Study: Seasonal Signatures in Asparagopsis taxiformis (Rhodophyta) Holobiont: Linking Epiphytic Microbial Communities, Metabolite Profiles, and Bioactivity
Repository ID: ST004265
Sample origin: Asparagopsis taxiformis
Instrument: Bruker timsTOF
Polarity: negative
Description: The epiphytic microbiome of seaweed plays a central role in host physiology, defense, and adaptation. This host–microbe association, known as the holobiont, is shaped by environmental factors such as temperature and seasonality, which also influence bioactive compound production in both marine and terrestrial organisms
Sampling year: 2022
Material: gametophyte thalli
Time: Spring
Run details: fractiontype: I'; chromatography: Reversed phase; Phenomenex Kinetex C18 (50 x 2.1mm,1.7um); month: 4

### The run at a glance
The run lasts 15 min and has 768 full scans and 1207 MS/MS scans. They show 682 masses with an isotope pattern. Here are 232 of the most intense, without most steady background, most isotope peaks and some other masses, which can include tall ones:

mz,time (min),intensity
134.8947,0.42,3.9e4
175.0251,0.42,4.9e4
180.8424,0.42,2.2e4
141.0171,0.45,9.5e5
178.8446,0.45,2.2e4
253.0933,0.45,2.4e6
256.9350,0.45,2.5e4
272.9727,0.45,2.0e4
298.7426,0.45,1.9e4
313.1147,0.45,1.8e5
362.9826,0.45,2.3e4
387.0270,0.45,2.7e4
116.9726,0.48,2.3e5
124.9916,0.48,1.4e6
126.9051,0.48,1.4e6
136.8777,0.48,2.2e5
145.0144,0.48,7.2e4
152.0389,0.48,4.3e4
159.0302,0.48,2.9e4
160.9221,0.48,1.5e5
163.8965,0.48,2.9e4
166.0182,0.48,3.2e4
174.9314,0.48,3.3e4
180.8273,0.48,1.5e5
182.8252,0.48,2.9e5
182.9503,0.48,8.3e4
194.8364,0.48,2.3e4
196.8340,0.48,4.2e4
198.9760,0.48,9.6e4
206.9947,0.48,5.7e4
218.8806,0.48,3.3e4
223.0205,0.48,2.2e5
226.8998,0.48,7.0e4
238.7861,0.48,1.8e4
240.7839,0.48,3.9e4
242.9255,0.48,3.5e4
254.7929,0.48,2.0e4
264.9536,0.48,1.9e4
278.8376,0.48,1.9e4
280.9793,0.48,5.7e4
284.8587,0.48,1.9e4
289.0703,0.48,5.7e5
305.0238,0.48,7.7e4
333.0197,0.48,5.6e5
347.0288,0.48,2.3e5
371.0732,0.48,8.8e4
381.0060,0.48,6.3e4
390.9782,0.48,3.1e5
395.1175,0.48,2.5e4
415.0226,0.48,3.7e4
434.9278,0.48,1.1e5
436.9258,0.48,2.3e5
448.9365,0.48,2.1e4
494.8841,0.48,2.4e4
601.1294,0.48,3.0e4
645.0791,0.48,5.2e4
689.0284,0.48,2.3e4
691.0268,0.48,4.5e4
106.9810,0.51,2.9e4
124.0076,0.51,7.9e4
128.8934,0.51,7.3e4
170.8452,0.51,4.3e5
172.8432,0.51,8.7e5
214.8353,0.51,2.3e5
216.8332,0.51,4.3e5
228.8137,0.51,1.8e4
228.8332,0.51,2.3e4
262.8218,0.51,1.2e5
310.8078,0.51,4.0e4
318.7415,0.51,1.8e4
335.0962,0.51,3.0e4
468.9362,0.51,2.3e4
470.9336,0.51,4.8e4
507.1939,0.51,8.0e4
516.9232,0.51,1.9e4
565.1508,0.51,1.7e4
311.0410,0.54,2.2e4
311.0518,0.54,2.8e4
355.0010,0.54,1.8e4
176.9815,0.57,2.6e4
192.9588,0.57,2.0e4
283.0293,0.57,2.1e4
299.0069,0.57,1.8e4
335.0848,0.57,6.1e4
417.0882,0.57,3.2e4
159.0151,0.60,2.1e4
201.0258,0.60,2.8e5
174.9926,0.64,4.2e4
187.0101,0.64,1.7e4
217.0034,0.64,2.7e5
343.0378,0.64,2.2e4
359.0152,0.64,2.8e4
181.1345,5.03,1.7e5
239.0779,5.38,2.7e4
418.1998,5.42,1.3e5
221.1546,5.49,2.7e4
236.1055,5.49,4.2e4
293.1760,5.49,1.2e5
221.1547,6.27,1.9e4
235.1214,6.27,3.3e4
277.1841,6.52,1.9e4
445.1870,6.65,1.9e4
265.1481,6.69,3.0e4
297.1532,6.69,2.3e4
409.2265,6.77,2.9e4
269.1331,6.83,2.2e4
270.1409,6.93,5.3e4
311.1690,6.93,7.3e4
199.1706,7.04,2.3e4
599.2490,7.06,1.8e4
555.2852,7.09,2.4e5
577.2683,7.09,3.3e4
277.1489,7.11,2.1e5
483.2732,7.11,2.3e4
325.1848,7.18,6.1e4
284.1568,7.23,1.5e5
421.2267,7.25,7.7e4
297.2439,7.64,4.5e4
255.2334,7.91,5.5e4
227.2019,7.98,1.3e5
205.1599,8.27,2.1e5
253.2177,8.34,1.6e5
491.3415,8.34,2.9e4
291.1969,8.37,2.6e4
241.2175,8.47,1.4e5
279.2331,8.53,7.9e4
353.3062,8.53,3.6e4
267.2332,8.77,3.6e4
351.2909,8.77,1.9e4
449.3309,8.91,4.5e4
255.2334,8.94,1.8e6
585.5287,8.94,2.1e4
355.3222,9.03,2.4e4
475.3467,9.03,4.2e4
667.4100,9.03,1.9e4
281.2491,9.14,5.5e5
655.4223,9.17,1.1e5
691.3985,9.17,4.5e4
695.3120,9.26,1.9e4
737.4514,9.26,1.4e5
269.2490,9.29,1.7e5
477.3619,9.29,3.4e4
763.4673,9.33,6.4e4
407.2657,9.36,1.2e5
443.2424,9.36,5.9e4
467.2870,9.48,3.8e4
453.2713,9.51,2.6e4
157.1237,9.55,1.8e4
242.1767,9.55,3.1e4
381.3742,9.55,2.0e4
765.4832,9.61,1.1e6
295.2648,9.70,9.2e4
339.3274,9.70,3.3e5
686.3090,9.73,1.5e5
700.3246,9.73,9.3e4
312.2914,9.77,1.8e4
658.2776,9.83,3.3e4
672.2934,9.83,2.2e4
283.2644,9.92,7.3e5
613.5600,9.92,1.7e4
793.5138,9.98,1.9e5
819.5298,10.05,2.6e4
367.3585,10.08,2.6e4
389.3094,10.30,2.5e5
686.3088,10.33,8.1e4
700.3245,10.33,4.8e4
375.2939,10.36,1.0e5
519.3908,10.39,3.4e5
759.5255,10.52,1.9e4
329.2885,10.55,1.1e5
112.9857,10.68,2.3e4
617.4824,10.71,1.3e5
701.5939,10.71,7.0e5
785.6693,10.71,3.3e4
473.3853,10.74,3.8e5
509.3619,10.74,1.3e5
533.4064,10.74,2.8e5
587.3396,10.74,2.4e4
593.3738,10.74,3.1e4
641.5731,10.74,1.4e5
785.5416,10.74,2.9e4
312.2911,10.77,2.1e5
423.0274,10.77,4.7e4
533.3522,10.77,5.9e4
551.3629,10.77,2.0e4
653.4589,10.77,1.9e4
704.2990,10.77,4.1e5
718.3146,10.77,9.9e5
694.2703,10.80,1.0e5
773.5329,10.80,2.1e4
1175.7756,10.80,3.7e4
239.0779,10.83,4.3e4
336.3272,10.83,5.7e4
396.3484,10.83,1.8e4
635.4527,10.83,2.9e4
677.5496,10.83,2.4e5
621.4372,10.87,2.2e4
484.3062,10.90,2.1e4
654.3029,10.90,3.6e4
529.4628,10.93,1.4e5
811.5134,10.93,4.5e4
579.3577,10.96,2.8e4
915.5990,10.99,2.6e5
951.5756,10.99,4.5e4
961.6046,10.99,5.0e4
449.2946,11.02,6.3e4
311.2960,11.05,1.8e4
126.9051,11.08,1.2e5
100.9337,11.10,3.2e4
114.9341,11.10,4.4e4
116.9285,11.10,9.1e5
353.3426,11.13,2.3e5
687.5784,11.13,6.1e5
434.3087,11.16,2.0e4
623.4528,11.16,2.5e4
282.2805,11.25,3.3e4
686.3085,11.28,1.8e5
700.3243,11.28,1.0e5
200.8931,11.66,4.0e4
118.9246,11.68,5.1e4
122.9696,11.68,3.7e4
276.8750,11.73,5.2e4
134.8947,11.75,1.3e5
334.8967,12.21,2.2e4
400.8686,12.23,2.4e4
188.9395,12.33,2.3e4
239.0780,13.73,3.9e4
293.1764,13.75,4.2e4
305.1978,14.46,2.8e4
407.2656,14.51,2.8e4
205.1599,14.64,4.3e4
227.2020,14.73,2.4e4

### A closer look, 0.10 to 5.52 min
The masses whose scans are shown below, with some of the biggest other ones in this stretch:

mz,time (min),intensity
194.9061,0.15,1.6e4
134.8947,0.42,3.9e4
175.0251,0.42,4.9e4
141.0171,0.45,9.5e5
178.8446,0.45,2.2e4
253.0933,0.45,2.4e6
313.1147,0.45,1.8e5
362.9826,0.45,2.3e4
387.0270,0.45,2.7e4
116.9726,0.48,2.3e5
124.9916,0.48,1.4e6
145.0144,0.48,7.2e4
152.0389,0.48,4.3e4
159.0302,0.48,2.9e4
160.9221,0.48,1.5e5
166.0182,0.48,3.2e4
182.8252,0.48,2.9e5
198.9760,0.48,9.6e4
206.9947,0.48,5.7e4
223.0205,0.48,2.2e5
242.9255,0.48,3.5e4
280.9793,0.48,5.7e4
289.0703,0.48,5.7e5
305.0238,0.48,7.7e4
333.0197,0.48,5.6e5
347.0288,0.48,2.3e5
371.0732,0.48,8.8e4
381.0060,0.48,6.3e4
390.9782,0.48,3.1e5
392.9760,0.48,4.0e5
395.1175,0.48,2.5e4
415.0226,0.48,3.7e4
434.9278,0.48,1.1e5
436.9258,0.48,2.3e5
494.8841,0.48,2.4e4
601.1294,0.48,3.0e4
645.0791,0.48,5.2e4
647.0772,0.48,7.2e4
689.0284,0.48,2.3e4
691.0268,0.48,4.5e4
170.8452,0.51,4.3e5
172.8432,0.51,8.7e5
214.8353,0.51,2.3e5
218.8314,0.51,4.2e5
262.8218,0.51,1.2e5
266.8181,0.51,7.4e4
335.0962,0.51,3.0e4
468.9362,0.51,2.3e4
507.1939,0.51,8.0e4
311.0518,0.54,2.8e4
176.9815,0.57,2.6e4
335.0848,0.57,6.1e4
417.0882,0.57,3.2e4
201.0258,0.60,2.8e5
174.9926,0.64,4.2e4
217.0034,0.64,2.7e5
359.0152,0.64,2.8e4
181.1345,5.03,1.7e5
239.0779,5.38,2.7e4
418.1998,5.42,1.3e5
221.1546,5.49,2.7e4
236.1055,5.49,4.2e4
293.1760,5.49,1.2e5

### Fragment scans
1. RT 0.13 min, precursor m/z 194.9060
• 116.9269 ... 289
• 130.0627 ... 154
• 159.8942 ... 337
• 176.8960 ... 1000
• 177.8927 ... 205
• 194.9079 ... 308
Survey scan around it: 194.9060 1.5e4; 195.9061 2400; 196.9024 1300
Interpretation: Likely inorganic or metal-containing ion. Confidence 0.80.

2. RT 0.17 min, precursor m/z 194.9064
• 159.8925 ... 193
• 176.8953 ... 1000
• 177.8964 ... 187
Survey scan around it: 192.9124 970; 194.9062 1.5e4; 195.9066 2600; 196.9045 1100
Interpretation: Likely inorganic or metal-containing ion. Confidence 0.80.

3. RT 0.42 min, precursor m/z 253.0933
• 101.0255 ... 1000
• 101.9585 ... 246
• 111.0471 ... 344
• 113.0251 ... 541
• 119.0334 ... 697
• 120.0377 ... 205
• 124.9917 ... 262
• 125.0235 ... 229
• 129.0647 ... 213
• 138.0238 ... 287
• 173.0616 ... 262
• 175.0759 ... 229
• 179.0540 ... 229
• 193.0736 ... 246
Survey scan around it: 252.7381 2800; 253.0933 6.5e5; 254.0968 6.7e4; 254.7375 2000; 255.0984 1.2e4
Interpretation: Composition C9H17O8-; not identified further. This scan alone may not settle the call. Much of the strong signal is not assigned to this ion.

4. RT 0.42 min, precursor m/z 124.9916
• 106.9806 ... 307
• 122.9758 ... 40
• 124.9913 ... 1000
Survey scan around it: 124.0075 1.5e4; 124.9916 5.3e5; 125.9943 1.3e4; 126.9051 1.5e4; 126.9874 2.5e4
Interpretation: Ion C2H5O4S-, likely [M-H]- of C2H6O4S; structure open. Confidence 0.98.
Ranked candidates for C2H6O4S [M-H]-: Isethionic acid, O=S(=O)(O)CCO 0.50 | 1-hydroxyethane-1-sulfonic acid, CC(O)S(=O)(=O)O 0.05 | none of these 0.45

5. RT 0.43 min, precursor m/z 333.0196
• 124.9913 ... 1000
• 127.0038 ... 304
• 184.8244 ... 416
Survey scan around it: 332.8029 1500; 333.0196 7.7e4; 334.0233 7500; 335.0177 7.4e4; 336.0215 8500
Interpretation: Ion formula probably C9H18BrO8-. This scan alone may not settle the call. Much of the strong signal is not assigned to this ion.

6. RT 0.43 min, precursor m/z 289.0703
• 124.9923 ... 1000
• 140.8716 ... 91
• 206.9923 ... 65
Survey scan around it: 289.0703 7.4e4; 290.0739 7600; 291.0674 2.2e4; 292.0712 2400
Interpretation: Appears at about the same time as scan 3, and together they fit one molecule, C9H18O8, as [M-H]- there and [M+Cl]- here. So this ion is probably C9H18ClO8-.

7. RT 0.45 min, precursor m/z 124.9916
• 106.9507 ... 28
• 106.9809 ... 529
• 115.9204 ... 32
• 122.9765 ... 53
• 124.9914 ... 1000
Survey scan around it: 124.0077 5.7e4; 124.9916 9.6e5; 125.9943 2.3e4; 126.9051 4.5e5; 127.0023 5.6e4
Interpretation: Ion C2H5O4S-, likely [M-H]- of C2H6O4S; structure open. Confidence 0.98.
Ranked candidates for C2H6O4S [M-H]-: Isethionic acid, O=S(=O)(O)CCO 0.50 | 1-hydroxyethane-1-sulfonic acid, CC(O)S(=O)(=O)O 0.05 | none of these 0.45

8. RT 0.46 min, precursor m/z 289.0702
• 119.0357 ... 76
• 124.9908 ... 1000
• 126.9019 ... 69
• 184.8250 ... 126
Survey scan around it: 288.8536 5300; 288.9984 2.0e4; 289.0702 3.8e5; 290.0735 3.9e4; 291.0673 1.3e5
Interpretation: Elutes with scan 3, and the two masses fit one molecule, C9H18O8, as [M-H]- there and [M+Cl]- here. That would make the ion C9H18ClO8-.

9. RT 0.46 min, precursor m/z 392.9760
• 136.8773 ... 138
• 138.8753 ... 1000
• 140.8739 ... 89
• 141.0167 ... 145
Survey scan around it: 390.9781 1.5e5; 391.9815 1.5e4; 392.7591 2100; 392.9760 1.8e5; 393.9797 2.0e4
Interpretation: Likely inorganic or metal-containing ion. Confidence 0.80.

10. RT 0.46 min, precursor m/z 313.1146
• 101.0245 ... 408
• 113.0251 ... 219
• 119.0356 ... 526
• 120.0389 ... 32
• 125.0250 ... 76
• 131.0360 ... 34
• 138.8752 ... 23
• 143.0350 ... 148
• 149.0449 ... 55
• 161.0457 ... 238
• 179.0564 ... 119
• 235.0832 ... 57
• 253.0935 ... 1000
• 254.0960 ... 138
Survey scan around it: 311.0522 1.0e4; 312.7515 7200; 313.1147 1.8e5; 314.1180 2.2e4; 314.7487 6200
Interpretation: Assigned product ions: 253.0935 C9H17O8-, 119.0356 C4H7O4-. Ion C11H21O10-, likely [M+CH3COO]- of C9H18O8; structure open. Confidence 0.97.
Ranked candidates for C9H18O8 [M+CH3COO]-: 3-(2,3-dihydroxypropoxy)-6-(hydroxymethyl)oxane-2,4,5-triol, OCC(O)COC1C(O)OC(CO)C(O)C1O 0.19 | OCC(O)COC1OC(CO)C(O)C(O)C1O 0.12 | 2-(alpha-galactosyl)glycerol, OCC(CO)OC1OC(CO)C(O)C(O)C1O 0.09 | 6-(2,3-dihydroxypropoxymethyl)oxane-2,3,4,5-tetrol, OCC(O)COCC1OC(O)C(O)C(O)C1O 0.03 | none of these 0.57

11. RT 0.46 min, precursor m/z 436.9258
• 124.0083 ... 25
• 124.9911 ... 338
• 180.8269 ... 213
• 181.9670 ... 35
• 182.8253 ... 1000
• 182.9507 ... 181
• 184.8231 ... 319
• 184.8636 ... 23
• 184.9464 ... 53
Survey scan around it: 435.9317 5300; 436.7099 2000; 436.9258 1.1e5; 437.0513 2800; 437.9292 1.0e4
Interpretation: Likely inorganic or metal-containing ion. Confidence 0.80.

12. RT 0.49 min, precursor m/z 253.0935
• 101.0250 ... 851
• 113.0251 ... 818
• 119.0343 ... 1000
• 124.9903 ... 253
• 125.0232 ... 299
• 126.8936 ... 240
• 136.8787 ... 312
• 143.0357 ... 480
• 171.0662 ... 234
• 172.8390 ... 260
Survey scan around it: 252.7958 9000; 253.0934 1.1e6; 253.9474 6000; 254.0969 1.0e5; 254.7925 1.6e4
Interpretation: Appears at about the same time as scan 10, and together they fit one molecule, C9H18O8, as [M+CH3COO]- there and [M-H]- here. That would make the ion C9H17O8-.
Ranked candidates: 2-(alpha-galactosyl)glycerol, OCC(CO)OC1OC(CO)C(O)C(O)C1O as [M-H]- 0.19 | 3-(2,3-dihydroxypropoxy)-6-(hydroxymethyl)oxane-2,4,5-triol, OCC(O)COC1C(O)OC(CO)C(O)C1O as [M-H]- 0.13 | OCC(O)COC1OC(CO)C(O)C(O)C1O as [M-H]- 0.12 | 3-ethoxy-6-(hydroxymethyl)oxane-2,4,5-triol, CCOC1C(O)OC(CO)C(O)C1O as [M+HCOO]- 0.08 | 2-(2,3-dihydroxypropoxy)-3,4,5,6-tetrahydroxyhexanal, O=CC(OCC(O)CO)C(O)C(O)C(O)CO as [M-H]- 0.06 | none of these 0.42

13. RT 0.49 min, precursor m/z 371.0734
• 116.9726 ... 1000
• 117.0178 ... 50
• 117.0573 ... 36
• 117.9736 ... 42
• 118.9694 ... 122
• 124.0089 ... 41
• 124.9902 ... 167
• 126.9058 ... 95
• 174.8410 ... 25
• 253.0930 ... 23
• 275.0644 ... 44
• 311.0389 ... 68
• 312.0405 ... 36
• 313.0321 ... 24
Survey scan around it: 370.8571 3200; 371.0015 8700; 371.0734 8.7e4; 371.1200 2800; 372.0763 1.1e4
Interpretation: Likely inorganic or metal-containing ion. Confidence 0.80.

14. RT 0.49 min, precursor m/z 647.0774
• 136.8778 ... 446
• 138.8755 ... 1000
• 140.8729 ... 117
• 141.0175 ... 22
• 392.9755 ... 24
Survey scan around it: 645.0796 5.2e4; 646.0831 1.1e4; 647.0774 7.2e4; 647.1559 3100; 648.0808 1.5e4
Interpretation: Likely inorganic or metal-containing ion. Confidence 0.80.

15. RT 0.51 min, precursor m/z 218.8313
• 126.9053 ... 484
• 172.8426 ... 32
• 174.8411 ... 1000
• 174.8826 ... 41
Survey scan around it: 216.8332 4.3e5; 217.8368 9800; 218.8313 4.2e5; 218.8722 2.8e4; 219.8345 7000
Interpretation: Likely inorganic or metal-containing ion. Confidence 0.80.

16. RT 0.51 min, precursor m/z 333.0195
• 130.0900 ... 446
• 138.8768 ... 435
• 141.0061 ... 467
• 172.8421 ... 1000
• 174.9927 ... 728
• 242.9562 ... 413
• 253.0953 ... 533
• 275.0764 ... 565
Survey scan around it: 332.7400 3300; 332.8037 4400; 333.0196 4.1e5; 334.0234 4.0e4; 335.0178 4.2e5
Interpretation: Ion formula probably C9H18BrO8-. This scan alone may not settle the call. Much of the strong signal is not assigned to this ion.

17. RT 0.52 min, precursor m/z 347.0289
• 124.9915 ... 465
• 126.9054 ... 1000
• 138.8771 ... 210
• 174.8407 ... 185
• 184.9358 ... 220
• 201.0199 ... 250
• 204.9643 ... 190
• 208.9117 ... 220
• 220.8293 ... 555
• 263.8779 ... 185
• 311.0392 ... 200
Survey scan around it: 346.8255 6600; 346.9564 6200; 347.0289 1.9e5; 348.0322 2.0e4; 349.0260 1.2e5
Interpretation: Likely inorganic or metal-containing ion. This scan alone may not settle the call. Confidence 0.78.

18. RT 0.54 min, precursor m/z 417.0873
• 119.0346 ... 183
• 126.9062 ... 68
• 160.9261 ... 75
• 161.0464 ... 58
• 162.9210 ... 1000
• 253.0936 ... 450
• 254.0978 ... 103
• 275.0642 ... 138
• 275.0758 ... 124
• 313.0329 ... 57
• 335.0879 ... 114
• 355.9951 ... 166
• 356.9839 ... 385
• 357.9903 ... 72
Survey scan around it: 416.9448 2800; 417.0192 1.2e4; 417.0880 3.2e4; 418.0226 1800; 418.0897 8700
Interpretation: Likely inorganic or metal-containing ion. This scan alone may not settle the call. Confidence 0.78.

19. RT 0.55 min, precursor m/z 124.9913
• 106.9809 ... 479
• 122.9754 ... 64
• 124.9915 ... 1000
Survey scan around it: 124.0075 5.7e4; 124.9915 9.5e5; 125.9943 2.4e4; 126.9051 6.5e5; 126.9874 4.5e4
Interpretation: Ion C2H5O4S-, likely [M-H]- of C2H6O4S; structure open. Confidence 0.98.
Ranked candidates for C2H6O4S [M-H]-: Isethionic acid, O=S(=O)(O)CCO 0.50 | 1-hydroxyethane-1-sulfonic acid, CC(O)S(=O)(=O)O 0.05 | none of these 0.45

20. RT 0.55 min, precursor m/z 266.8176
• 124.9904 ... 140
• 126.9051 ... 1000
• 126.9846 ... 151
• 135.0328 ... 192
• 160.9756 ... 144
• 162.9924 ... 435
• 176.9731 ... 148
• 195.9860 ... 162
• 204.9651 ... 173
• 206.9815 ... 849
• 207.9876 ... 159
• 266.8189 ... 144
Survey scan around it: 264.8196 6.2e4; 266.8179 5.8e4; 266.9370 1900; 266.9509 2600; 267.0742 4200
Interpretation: Likely inorganic or metal-containing ion. This scan alone may not settle the call. Confidence 0.78.

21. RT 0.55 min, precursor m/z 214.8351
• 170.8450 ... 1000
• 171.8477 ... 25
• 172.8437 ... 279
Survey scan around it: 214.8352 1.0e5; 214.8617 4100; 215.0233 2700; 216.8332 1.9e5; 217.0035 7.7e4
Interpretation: [M-H]- of C2H2Br2O2, probably Dibromoacetic acid, O=C(O)C(Br)Br. Confidence 0.81. Class: Carboxylic acids and derivatives.
Ranked candidates for C2H2Br2O2 [M-H]-: Dibromoacetic acid, O=C(O)C(Br)Br 0.81 | none of these 0.19

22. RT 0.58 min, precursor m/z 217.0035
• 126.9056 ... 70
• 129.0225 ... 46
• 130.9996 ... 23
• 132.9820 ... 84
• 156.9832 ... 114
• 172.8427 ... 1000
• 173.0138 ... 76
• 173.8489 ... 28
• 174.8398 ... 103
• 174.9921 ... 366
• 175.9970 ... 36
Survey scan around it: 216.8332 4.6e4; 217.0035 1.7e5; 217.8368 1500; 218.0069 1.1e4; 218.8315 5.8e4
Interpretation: Likely inorganic or metal-containing ion. This scan alone may not settle the call. Confidence 0.78.

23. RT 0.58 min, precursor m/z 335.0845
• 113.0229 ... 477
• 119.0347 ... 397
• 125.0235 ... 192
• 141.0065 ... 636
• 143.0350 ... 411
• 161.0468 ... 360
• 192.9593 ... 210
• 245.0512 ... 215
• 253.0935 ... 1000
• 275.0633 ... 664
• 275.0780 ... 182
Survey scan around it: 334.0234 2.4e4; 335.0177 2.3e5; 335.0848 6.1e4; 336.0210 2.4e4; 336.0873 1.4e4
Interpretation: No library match. Tentative formulas, best first: C10H15N4O9-, score 0.55. The first would be C10H16N4O9 as [M-H]-. If C10H15N4O9-: fragments: 275.0633 C8H11N4O7-, 143.0350 C6H7O4-, 119.0347 C4H7O4-. Losses from the precursor: C2H4O2 to 275.0633. The spectrum may be mixed.

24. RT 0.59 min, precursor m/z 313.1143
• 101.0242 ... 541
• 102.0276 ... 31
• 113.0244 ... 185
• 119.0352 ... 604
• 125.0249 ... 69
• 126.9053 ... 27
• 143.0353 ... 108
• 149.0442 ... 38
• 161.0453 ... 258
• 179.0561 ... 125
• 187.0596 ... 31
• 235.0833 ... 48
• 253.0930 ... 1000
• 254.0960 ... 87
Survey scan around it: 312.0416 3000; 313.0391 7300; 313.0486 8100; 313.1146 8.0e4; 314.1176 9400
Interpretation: Ion C11H21O10-, likely [M+CH3COO]- of C9H18O8; structure open. Confidence 0.97.
Ranked candidates for C9H18O8 [M+CH3COO]-: 3-(2,3-dihydroxypropoxy)-6-(hydroxymethyl)oxane-2,4,5-triol, OCC(O)COC1C(O)OC(CO)C(O)C1O 0.19 | OCC(O)COC1OC(CO)C(O)C(O)C1O 0.12 | 2-(alpha-galactosyl)glycerol, OCC(CO)OC1OC(CO)C(O)C(O)C1O 0.09 | 6-(2,3-dihydroxypropoxymethyl)oxane-2,3,4,5-tetrol, OCC(O)COCC1OC(O)C(O)C(O)C1O 0.03 | none of these 0.57

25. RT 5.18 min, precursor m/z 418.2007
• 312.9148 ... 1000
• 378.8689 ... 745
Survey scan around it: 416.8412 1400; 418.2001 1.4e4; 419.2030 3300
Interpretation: Ion formula probably C22H24N7O2-. This scan alone may not settle the call. Much of the strong signal is not assigned to this ion.

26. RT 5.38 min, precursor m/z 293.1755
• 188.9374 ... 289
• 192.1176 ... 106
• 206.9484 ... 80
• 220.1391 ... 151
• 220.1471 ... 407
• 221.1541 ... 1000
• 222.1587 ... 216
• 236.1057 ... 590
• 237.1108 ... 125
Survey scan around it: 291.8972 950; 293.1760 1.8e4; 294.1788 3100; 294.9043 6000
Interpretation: Ion C17H25O4-, likely [M-H]- of C17H26O4; structure open. Confidence 0.94.
Ranked candidates for C17H26O4 [M-H]-: CC(C)(C)C1=CC(O)(CCC(=O)O)C=C(C(C)(C)C)C1=O 0.43 | 2-(3,5-ditert-butyl-4-hydroxyphenoxy)propanoic acid, CC(Oc1cc(C(C)(C)C)c(O)c(C(C)(C)C)c1)C(=O)O 0.10 | none of these 0.47

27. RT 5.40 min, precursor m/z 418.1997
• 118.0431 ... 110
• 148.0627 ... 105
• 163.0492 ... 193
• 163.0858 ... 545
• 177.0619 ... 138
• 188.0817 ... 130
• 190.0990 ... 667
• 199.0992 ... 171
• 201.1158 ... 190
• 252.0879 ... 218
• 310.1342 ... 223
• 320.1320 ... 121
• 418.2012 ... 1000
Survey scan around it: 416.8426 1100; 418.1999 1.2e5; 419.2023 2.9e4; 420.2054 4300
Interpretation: Ion C22H24N7O2-, likely [M-H]- of C22H25N7O2; structure open. Confidence 0.73.

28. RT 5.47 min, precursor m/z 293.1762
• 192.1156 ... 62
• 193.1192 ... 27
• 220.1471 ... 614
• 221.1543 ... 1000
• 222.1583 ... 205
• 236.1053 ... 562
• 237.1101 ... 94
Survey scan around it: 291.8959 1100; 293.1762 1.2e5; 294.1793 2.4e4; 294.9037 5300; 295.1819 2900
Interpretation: [M-H]- of C17H26O4; a weak lead is CC(C)(C)C1=CC(O)(CCC(=O)O)C=C(C(C)(C)C)C1=O or something close to it. Confidence 0.51.
Ranked candidates for C17H26O4 [M-H]-: CC(C)(C)C1=CC(O)(CCC(=O)O)C=C(C(C)(C)C)C1=O 0.44 | 2-(3,5-ditert-butyl-4-hydroxyphenoxy)propanoic acid, CC(Oc1cc(C(C)(C)C)c(O)c(C(C)(C)C)c1)C(=O)O 0.10 | none of these 0.46

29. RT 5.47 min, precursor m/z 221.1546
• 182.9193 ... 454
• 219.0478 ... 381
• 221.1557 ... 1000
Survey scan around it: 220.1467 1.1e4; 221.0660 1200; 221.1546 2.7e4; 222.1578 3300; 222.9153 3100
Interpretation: Comes out with scan 28, whose fragments include this mass, so it may be a piece broken off in the ion source. From this scan alone: Composition C14H21O2-; not identified further. This scan alone may not settle the call.

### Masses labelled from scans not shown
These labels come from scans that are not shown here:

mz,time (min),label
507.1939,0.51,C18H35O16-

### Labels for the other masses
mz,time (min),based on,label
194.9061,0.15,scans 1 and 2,probably an inorganic or metal-containing ion
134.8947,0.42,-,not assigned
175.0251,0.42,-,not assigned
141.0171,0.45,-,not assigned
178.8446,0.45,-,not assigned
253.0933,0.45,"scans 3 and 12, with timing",probably [M-H]- of the molecule that gives 313.1147 (C9H18O8)
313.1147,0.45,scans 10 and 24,probably C9H18O8 [M+CH3COO]-
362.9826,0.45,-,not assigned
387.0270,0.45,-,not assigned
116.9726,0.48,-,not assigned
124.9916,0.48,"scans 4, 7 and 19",probably C2H6O4S [M-H]-
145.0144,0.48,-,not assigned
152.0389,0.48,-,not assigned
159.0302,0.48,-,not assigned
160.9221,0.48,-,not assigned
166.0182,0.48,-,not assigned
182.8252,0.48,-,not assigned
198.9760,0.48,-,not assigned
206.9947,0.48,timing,probably [M-H+CH3COONa]- of the molecule that gives 124.9916 (C2H6O4S)
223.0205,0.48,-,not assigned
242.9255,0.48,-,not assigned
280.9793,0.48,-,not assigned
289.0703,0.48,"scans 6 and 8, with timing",probably [M+Cl]- of the molecule that gives 313.1147 (C9H18O8)
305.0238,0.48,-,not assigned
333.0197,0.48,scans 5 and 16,"tentatively C9H18BrO8- (the spectrum may be mixed), which with 415.0226 and 689.0284 fits [M-H]- of C9H19BrO8"
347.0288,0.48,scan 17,probably an inorganic or metal-containing ion
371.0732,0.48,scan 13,probably an inorganic or metal-containing ion
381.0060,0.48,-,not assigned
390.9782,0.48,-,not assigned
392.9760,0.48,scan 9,probably an inorganic or metal-containing ion
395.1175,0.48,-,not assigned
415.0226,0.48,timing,probably [M-H+CH3COONa]- of the molecule that gives 333.0197 (tentatively C9H19BrO8)
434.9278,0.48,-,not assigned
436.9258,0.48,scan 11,probably an inorganic or metal-containing ion
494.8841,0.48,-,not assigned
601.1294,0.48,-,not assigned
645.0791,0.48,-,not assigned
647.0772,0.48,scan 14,probably an inorganic or metal-containing ion
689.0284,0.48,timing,probably [2M+Na-2H]- of the molecule that gives 333.0197 (tentatively C9H19BrO8)
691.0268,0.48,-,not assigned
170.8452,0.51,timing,probably an in-source fragment of the molecule that gives 214.8353 (likely Dibromoacetic acid)
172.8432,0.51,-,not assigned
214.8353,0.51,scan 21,"likely Dibromoacetic acid, C2H2Br2O2 [M-H]-"
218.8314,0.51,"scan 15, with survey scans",probably an isotope peak of 216.8332
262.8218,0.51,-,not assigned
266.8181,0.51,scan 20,probably an inorganic or metal-containing ion
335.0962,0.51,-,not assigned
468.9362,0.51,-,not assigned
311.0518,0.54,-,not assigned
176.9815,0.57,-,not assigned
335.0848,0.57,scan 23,not assigned
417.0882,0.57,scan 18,probably an inorganic or metal-containing ion
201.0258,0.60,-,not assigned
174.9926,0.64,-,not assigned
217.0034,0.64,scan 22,probably an inorganic or metal-containing ion
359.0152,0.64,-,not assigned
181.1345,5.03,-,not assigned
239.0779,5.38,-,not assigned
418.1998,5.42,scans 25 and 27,probably C22H25N7O2 [M-H]-
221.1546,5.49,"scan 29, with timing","C14H21O2-, probably an in-source fragment of the molecule that gives 293.1760 (tentatively CC(C)(C)C1=CC(O)(CCC(=O)O)C=C(C(C)(C)C)C1=O or an isomer), usually a lab contaminant"
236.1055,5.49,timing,"probably an in-source fragment of the molecule that gives 293.1760 (tentatively CC(C)(C)C1=CC(O)(CCC(=O)O)C=C(C(C)(C)C)C1=O or an isomer), usually a lab contaminant"
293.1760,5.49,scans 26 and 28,"tentatively CC(C)(C)C1=CC(O)(CCC(=O)O)C=C(C(C)(C)C)C1=O or an isomer, C17H26O4 [M-H]-, usually a lab contaminant"

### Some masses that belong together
- At 0.45 min, 3 masses probably come from one molecule, C9H18O8: 313.1147 [M+CH3COO]-, 253.0933 [M-H]- and 289.0703 [M+Cl]-.
- At 0.48 min, 2 masses probably come from one molecule, C2H6O4S: 124.9916 [M-H]- and 206.9947 [M-H+CH3COONa]-.
- At 0.48 min, 3 masses probably come from one molecule, C9H19BrO8: 333.0197 [M-H]-, 415.0226 [M-H+CH3COONa]- and 689.0284 [2M+Na-2H]-.
- At 0.51 min, 2 masses probably come from one molecule, likely Dibromoacetic acid (C2H2Br2O2): 214.8353 [M-H]- and 170.8452 fragment.
- At 5.49 min, 3 masses probably come from one molecule, tentatively CC(C)(C)C1=CC(O)(CCC(=O)O)C=C(C(C)(C)C)C1=O or an isomer (C17H26O4), usually a lab contaminant: 293.1760 [M-H]-, 221.1546 fragment and 236.1055 fragment.